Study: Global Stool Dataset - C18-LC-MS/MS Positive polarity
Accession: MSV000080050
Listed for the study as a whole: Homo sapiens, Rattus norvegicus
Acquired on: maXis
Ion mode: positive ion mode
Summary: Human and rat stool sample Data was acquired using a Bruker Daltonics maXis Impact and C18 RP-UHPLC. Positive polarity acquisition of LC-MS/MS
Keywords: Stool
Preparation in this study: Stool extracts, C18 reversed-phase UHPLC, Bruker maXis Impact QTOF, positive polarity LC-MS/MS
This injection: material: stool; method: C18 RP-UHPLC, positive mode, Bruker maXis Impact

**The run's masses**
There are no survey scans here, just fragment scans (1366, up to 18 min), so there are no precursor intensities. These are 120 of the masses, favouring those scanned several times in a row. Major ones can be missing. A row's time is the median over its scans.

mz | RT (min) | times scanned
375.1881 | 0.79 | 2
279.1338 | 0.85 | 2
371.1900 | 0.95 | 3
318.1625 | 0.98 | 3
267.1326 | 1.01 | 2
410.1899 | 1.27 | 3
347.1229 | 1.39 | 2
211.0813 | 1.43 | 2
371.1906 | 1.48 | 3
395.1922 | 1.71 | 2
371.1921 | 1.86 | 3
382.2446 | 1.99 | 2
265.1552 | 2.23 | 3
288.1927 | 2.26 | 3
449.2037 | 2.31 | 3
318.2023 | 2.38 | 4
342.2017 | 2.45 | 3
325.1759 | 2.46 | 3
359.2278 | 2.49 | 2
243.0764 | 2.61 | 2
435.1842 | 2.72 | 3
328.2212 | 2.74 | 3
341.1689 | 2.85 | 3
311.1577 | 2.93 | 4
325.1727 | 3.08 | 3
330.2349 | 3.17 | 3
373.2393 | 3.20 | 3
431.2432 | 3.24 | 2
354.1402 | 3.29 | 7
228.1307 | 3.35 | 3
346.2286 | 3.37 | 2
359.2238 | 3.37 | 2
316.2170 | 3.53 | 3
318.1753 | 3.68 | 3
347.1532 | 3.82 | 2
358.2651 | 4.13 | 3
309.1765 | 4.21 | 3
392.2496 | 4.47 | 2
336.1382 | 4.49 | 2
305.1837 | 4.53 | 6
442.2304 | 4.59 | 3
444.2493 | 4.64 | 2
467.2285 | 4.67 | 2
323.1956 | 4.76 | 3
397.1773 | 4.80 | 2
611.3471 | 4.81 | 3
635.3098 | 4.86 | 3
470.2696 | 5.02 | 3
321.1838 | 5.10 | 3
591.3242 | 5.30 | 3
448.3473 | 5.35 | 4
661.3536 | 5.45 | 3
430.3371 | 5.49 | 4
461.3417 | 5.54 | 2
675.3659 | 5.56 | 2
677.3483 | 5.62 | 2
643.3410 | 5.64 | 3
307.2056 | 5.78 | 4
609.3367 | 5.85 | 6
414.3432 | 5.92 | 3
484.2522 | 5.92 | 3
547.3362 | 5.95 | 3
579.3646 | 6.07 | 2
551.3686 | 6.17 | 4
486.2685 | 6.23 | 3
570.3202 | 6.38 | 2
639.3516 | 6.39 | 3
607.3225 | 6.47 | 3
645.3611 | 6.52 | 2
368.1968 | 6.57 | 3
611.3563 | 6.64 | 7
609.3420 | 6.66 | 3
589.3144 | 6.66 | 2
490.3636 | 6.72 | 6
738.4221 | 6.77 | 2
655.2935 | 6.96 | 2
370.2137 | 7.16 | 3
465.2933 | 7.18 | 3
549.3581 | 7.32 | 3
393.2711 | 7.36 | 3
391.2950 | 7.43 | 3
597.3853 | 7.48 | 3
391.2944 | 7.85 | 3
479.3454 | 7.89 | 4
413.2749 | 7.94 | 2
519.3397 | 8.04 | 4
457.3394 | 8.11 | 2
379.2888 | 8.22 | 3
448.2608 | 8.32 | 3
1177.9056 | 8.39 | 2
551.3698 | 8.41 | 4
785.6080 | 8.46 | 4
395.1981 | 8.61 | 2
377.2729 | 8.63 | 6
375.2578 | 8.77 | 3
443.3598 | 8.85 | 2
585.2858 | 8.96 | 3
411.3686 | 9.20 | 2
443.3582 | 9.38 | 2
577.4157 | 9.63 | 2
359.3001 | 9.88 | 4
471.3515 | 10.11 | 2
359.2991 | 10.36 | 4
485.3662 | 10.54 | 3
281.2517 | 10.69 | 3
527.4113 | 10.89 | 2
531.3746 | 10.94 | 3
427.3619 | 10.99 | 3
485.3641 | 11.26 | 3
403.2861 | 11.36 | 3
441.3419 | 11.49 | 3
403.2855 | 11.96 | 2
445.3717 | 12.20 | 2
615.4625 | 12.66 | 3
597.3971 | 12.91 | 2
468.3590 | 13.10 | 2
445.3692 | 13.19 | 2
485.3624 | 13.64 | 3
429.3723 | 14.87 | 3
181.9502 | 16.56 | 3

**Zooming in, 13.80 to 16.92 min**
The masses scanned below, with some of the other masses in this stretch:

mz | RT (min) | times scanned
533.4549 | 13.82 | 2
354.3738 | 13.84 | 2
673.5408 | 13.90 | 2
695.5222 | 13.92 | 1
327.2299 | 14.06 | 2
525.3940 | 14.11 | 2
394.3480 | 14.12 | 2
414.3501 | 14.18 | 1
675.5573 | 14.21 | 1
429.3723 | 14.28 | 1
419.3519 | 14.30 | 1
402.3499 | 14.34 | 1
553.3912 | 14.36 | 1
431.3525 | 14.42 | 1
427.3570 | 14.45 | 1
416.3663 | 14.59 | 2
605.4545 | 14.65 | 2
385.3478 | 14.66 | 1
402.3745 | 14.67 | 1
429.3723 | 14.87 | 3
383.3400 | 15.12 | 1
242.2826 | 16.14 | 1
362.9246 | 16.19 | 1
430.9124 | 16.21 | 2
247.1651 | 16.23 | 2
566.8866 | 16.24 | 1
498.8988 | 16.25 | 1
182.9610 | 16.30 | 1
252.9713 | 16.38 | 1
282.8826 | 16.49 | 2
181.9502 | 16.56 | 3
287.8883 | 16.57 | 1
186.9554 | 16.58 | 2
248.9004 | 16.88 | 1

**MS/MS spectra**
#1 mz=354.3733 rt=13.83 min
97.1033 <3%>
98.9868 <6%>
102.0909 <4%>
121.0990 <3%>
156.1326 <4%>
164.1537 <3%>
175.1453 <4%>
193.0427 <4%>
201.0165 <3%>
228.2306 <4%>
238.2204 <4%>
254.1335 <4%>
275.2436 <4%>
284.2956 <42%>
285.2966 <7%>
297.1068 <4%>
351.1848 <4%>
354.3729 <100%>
C23H48NO+; most likely C23H47NO as [M+H]+. No structure assigned. (p = 0.81).
Peaks: 354.3729 C23H48NO+ precursor | 284.2956 C18H38NO+ (loss of C5H10) | 228.2306 C14H30NO+ (loss of C9H18) | 102.0909 C5H12NO+

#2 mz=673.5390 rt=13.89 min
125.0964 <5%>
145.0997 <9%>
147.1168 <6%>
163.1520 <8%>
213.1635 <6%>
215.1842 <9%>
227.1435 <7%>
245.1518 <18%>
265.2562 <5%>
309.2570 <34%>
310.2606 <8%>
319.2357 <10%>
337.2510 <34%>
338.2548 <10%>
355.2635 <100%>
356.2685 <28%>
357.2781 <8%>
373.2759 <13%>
C42H73O6+; most likely C42H72O6 as [M+H]+. No structure assigned. (p = 0.93). Likely class: Steroids and steroid derivatives.
Candidates for C42H72O6 [M+H]+, with the chance of each: CCCCCCC(O)CCCCCCCCCCC(=O)OC1CCC2(C)C(CCC3C2CC(=O)C2(C)C(C(C)CCC(=O)O)CCC32)C1 (in silico): 0.09 | CCCCCCCCC=CCCCCCCCC(=O)OC1CCC2(C)C(C1)CC(O)C1C2CC(O)C2(C)C(C(C)CCC(=O)O)CCC12: 0.07 | other: 0.84
Peaks: 373.2759 C24H37O3+ | 357.2781 C24H37O2+ | 355.2635 C24H35O2+ | 337.2510 C24H33O+ | 309.2570 C23H33+ | 245.1518 C16H21O2+ | 227.1435 C16H19O+ | 213.1635 C16H21+ | 147.1168 C11H15+ | 145.0997 C11H13+ | 125.0964 C8H13O+

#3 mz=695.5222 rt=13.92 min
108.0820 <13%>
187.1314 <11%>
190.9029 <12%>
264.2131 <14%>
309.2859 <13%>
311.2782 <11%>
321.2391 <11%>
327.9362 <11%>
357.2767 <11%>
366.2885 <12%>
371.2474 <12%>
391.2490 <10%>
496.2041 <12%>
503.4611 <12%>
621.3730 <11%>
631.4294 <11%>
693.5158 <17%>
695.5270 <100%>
Comes out with scan 2, and together they fit one molecule, C42H72O6, as [M+H]+ there and [M+Na]+ here. The ion is then C42H72NaO6+.

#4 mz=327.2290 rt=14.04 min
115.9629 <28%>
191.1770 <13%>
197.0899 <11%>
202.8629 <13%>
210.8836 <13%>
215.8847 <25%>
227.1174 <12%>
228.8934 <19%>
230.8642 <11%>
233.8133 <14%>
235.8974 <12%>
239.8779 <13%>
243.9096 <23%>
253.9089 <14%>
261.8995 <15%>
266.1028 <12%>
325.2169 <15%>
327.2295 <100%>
Ion formula probably C22H31O2+. A better scan would help confirm this. Much of the strong signal is not assigned to this ion.

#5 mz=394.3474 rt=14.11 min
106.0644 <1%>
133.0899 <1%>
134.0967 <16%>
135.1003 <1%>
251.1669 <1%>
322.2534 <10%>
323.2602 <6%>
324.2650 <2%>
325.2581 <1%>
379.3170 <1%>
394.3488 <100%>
Likely DODPA, CC(C)(C)CC(C)(C)c1ccc(Nc2ccc(C(C)(C)CC(C)(C)C)cc2)cc1 (C28H43N, [M+H]+). (p = 0.70). Likely class: Benzene and substituted derivatives.
Candidates for C28H43N [M+H]+, with the chance of each: DODPA, CC(C)(C)CC(C)(C)c1ccc(Nc2ccc(C(C)(C)CC(C)(C)C)cc2)cc1: 0.70 | CCCCCC(C)(C)c1ccc(Nc2ccc(C(C)(C)CCCCC)cc2)cc1: 0.12 | CCC(C)(C)C(C)(C)c1ccc(Nc2ccc(C(C)(C)C(C)(C)CC)cc2)cc1: 0.04 | other: 0.14
Peaks: 394.3488 C28H44N+ precursor | 322.2534 C23H32N+ from *C(C)(C)c1ccc(Nc2ccc(C(C)(C)CC(C)(C)C)cc2)cc1 | 134.0967 C9H12N+ | 106.0644 C7H8N+

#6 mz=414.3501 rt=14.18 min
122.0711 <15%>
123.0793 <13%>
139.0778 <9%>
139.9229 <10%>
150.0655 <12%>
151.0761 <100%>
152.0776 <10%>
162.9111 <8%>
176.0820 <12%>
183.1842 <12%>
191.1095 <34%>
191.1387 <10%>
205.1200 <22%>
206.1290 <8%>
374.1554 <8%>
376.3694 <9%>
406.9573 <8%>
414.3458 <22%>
No annotation.

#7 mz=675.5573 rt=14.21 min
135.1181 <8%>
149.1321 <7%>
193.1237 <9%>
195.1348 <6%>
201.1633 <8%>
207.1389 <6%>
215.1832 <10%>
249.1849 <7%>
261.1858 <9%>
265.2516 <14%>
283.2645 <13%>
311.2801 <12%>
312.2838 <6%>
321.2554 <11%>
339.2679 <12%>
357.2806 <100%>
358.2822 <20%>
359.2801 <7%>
C42H75O6+; most likely C42H74O6 as [M+H]+. No structure assigned. (p = 0.85). Likely class: Steroids and steroid derivatives.
Candidates for C42H74O6 [M+H]+, with the chance of each: CCCCCCC(O)CCCCCCCCCCC(=O)OC1CCC2(C)C(CCC3C2CC(O)C2(C)C(C(C)CCC(=O)O)CCC32)C1 (in silico): 0.08 | CCCCCCC(O)CCCCCCCCCCC(=O)OC1CCC2(C)C(C1)CC(O)C1C2CCC2(C)C(C(C)CCC(=O)O)CCC12 (in silico): 0.06 | other: 0.86
Peaks: 359.2801 C20H39O5+ | 357.2806 C24H37O2+ | 339.2679 C24H35O+ | 321.2554 C24H33+ | 283.2645 C18H35O2+ | 265.2516 C18H33O+ | 261.1858 C17H25O2+ | 249.1849 C16H25O2+ | 207.1389 C13H19O2+ | 201.1633 C15H21+ | 149.1321 C11H17+

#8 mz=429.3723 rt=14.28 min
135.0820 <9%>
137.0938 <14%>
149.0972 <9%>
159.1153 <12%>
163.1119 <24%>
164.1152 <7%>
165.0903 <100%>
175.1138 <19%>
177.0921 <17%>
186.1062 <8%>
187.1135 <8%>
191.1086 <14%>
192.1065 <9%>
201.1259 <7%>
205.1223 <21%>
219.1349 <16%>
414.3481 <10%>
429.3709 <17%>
Composition C29H49O2+; not identified further. (p = 0.98).
Peaks: 429.3709 C29H49O2+ precursor | 205.1223 C13H17O2+ | 201.1259 C14H17O+ | 177.0921 C11H13O2+ | 165.0903 C10H13O2+ | 163.1119 C11H15O+ | 159.1153 C12H15+

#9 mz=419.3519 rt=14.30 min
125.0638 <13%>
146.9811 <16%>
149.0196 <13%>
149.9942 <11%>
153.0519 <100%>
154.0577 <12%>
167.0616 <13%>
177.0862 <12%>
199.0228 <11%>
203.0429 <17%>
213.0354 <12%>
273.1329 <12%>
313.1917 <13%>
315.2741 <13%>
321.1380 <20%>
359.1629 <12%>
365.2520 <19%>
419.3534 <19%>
Ion formula probably C27H47O3+. A better scan would help confirm this. Much of the strong signal is not assigned to this ion.

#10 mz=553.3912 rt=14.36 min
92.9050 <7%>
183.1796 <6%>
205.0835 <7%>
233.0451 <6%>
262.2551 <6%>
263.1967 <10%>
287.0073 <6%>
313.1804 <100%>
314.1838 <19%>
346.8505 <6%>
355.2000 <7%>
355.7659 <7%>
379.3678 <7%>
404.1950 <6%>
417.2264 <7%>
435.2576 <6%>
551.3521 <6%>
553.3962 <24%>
Ion formula probably C30H58NaO5S+. A better scan would help confirm this. (p = 0.68).
Candidates for C30H58O5S [M+Na]+, with the chance of each: Didodecyl 3,3'-sulphinylbispropionate, CCCCCCCCCCCCOC(=O)CC[S+]([O-])CCC(=O)OCCCCCCCCCCCC: 0.24 | other: 0.76
Peaks: 263.1967 C15H28NaO2+

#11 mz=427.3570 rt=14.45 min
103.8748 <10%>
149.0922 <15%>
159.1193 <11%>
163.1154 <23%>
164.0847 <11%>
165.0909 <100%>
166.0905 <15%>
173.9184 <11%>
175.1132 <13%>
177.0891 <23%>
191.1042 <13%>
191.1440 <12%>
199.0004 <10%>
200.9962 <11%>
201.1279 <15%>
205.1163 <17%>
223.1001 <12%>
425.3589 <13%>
Composition C29H47O2+; not identified further.

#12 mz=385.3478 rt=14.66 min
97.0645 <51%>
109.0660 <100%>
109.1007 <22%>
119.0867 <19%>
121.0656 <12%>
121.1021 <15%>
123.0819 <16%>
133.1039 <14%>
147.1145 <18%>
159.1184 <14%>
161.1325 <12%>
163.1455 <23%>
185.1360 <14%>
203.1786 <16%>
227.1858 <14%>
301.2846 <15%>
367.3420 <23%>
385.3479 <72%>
Composition C27H45O+; not identified further.

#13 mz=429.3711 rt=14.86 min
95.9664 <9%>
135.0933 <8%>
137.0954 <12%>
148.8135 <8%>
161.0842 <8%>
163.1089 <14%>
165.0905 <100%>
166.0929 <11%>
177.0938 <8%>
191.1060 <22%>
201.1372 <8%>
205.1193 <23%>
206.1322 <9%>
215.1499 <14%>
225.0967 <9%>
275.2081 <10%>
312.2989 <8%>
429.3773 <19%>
Composition C29H49O2+; not identified further. (p = 0.97).
Peaks: 191.1060 C12H15O2+ | 165.0905 C10H13O2+ | 137.0954 C9H13O+

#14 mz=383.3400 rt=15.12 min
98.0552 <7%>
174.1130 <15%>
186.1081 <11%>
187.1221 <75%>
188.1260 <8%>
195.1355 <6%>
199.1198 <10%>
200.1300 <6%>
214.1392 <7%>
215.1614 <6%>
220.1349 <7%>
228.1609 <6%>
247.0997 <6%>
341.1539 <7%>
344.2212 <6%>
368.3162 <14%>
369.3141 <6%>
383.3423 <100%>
Ion formula probably C26H43N2+. A better scan would help confirm this. (p = 0.80).
Peaks: 383.3423 C26H43N2+ precursor | 187.1221 C12H15N2+ (loss of C14H28)

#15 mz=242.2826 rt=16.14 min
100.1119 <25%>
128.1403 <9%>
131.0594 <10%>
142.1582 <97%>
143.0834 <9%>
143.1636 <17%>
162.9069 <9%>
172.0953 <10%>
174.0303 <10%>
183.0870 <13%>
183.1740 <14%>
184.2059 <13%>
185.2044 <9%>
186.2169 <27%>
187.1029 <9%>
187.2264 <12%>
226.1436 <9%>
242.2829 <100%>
Tentatively Tetrabutylammonium, CCCC[N+](CCCC)(CCCC)CCCC (C16H36N, [M]+). (p = 0.58).
Candidates for C16H36N [M]+, with the chance of each: Tetrabutylammonium, CCCC[N+](CCCC)(CCCC)CCCC: 0.58 | tributyl(2-methylpropyl)azanium, CCCC[N+](CCCC)(CCCC)CC(C)C: 0.04 | other: 0.38
Peaks: 242.2829 C16H36N+ precursor | 184.2059 C12H26N+ (loss of C4H10) | 142.1582 C9H20N+ (loss of C7H16) | 100.1119 C6H14N+ (loss of C10H22)

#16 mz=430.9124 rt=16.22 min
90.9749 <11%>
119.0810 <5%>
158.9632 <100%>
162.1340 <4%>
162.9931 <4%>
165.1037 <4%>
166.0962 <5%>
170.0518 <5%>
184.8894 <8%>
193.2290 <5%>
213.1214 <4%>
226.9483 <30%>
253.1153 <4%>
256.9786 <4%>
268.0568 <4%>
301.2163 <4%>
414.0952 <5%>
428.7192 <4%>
Reads as salt cluster ion. A better scan would help confirm this. (p = 0.75)

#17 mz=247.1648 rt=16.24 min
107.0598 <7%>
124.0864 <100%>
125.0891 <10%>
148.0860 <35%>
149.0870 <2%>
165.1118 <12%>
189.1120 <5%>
Ion formula probably C12H19N6+. (p = 0.74).
Peaks: 189.1120 C10H13N4+ (loss of C2H6N2) | 165.1118 C8H13N4+ (loss of C4H6N2) | 148.0860 C8H10N3+ (loss of C4H9N3) | 124.0864 C6H10N3+ (loss of C6H9N3) | 107.0598 C6H7N2+ (loss of C6H12N4)

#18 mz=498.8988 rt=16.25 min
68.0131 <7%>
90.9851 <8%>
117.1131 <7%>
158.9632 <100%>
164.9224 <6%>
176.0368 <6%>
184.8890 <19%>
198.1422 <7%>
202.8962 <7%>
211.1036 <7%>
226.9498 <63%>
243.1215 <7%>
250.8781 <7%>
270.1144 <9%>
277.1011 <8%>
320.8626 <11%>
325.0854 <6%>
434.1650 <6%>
Reads as salt cluster ion. A better scan would help confirm this. (p = 0.74)

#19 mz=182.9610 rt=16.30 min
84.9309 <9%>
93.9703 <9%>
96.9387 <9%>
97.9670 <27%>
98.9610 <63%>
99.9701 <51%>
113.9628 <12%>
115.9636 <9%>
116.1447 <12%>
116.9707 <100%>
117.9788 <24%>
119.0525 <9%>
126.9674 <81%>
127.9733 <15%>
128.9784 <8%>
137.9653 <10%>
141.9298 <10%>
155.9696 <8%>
Reads as inorganic or metal-containing ion. (p = 0.80)

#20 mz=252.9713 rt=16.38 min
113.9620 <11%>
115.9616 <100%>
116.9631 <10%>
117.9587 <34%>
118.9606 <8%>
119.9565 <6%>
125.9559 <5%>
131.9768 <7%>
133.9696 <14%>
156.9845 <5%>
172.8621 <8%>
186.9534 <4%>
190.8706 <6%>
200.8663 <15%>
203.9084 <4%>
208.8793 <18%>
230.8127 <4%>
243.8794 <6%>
Reads as inorganic or metal-containing ion. (p = 0.80)

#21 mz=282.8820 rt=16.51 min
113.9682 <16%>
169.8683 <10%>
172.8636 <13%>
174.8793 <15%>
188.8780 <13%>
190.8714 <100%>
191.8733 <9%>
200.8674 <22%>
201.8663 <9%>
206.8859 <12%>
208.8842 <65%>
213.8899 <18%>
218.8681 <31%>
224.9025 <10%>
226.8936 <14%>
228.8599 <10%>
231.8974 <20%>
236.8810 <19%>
Reads as inorganic or metal-containing ion. (p = 0.80)

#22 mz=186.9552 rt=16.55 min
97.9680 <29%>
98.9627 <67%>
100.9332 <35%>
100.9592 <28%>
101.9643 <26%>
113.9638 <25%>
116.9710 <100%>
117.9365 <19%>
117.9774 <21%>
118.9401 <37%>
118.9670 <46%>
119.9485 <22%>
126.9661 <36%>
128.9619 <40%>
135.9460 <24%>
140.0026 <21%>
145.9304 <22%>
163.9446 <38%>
Reads as inorganic or metal-containing ion. A better scan would help confirm this. (p = 0.78)

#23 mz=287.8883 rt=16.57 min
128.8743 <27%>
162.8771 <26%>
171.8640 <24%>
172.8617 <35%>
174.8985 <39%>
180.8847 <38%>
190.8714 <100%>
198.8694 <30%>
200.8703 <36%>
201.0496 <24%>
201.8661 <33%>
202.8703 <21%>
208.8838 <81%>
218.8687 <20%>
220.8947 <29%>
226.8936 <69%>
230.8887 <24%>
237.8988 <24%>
Ion formula probably C4H5Cl2KNO5S+. A better scan would help confirm this. Much of the strong signal is not assigned to this ion.

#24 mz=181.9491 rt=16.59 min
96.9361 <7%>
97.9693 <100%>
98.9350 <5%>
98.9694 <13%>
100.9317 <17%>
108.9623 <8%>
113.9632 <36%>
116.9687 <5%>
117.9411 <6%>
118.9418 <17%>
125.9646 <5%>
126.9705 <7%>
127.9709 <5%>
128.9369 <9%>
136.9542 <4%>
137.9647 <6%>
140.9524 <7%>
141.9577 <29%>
Reads as inorganic or metal-containing ion. (p = 0.80)

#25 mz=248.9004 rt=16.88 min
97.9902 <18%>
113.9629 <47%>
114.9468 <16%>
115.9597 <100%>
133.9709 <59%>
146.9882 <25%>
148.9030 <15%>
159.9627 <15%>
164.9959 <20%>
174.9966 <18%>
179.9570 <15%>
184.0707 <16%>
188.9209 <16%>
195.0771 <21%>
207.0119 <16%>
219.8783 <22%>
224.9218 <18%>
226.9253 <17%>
Reads as inorganic or metal-containing ion. A better scan would help confirm this. (p = 0.77)

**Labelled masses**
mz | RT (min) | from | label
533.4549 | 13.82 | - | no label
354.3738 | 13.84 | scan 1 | probably C23H47NO [M+H]+
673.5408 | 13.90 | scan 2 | probably C42H72O6 [M+H]+
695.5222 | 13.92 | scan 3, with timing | probably [M+Na]+ of the molecule that gives 673.5408 (C42H72O6)
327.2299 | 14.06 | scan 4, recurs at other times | tentatively C22H31O2+ (the spectrum may be mixed) (perhaps background, or a peak's tail)
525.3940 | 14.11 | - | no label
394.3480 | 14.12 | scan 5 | likely DODPA, C28H43N [M+H]+, usually a lab contaminant
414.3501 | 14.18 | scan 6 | no label
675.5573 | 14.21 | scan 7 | probably C42H74O6 [M+H]+
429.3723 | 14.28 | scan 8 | C29H49O2+
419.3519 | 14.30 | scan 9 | tentatively C27H47O3+ (the spectrum may be mixed)
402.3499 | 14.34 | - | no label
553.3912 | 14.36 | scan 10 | tentatively C30H58NaO5S+
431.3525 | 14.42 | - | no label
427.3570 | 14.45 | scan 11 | probably C29H47O2+
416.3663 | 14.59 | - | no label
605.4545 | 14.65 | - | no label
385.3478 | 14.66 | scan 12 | probably C27H45O+
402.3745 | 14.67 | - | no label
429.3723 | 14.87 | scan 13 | C29H49O2+
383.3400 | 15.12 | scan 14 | tentatively C26H43N2+
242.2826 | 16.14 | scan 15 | tentatively Tetrabutylammonium, C16H36N [M]+, usually a lab contaminant
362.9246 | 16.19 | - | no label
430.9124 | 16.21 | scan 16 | probably a salt cluster ion
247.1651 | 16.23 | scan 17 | tentatively C12H19N6+
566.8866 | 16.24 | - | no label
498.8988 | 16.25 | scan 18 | probably a salt cluster ion
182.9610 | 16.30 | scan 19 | probably an inorganic or metal-containing ion
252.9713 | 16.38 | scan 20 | probably an inorganic or metal-containing ion
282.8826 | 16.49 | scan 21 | probably an inorganic or metal-containing ion
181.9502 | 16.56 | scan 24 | probably an inorganic or metal-containing ion
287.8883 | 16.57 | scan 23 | tentatively C4H5Cl2KNO5S+ (the spectrum may be mixed)
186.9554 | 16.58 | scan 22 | probably an inorganic or metal-containing ion
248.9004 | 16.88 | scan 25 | probably an inorganic or metal-containing ion

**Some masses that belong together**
- At 13.90 min, 2 masses probably come from one molecule, C42H72O6: 673.5408 [M+H]+ and 695.5222 [M+Na]+.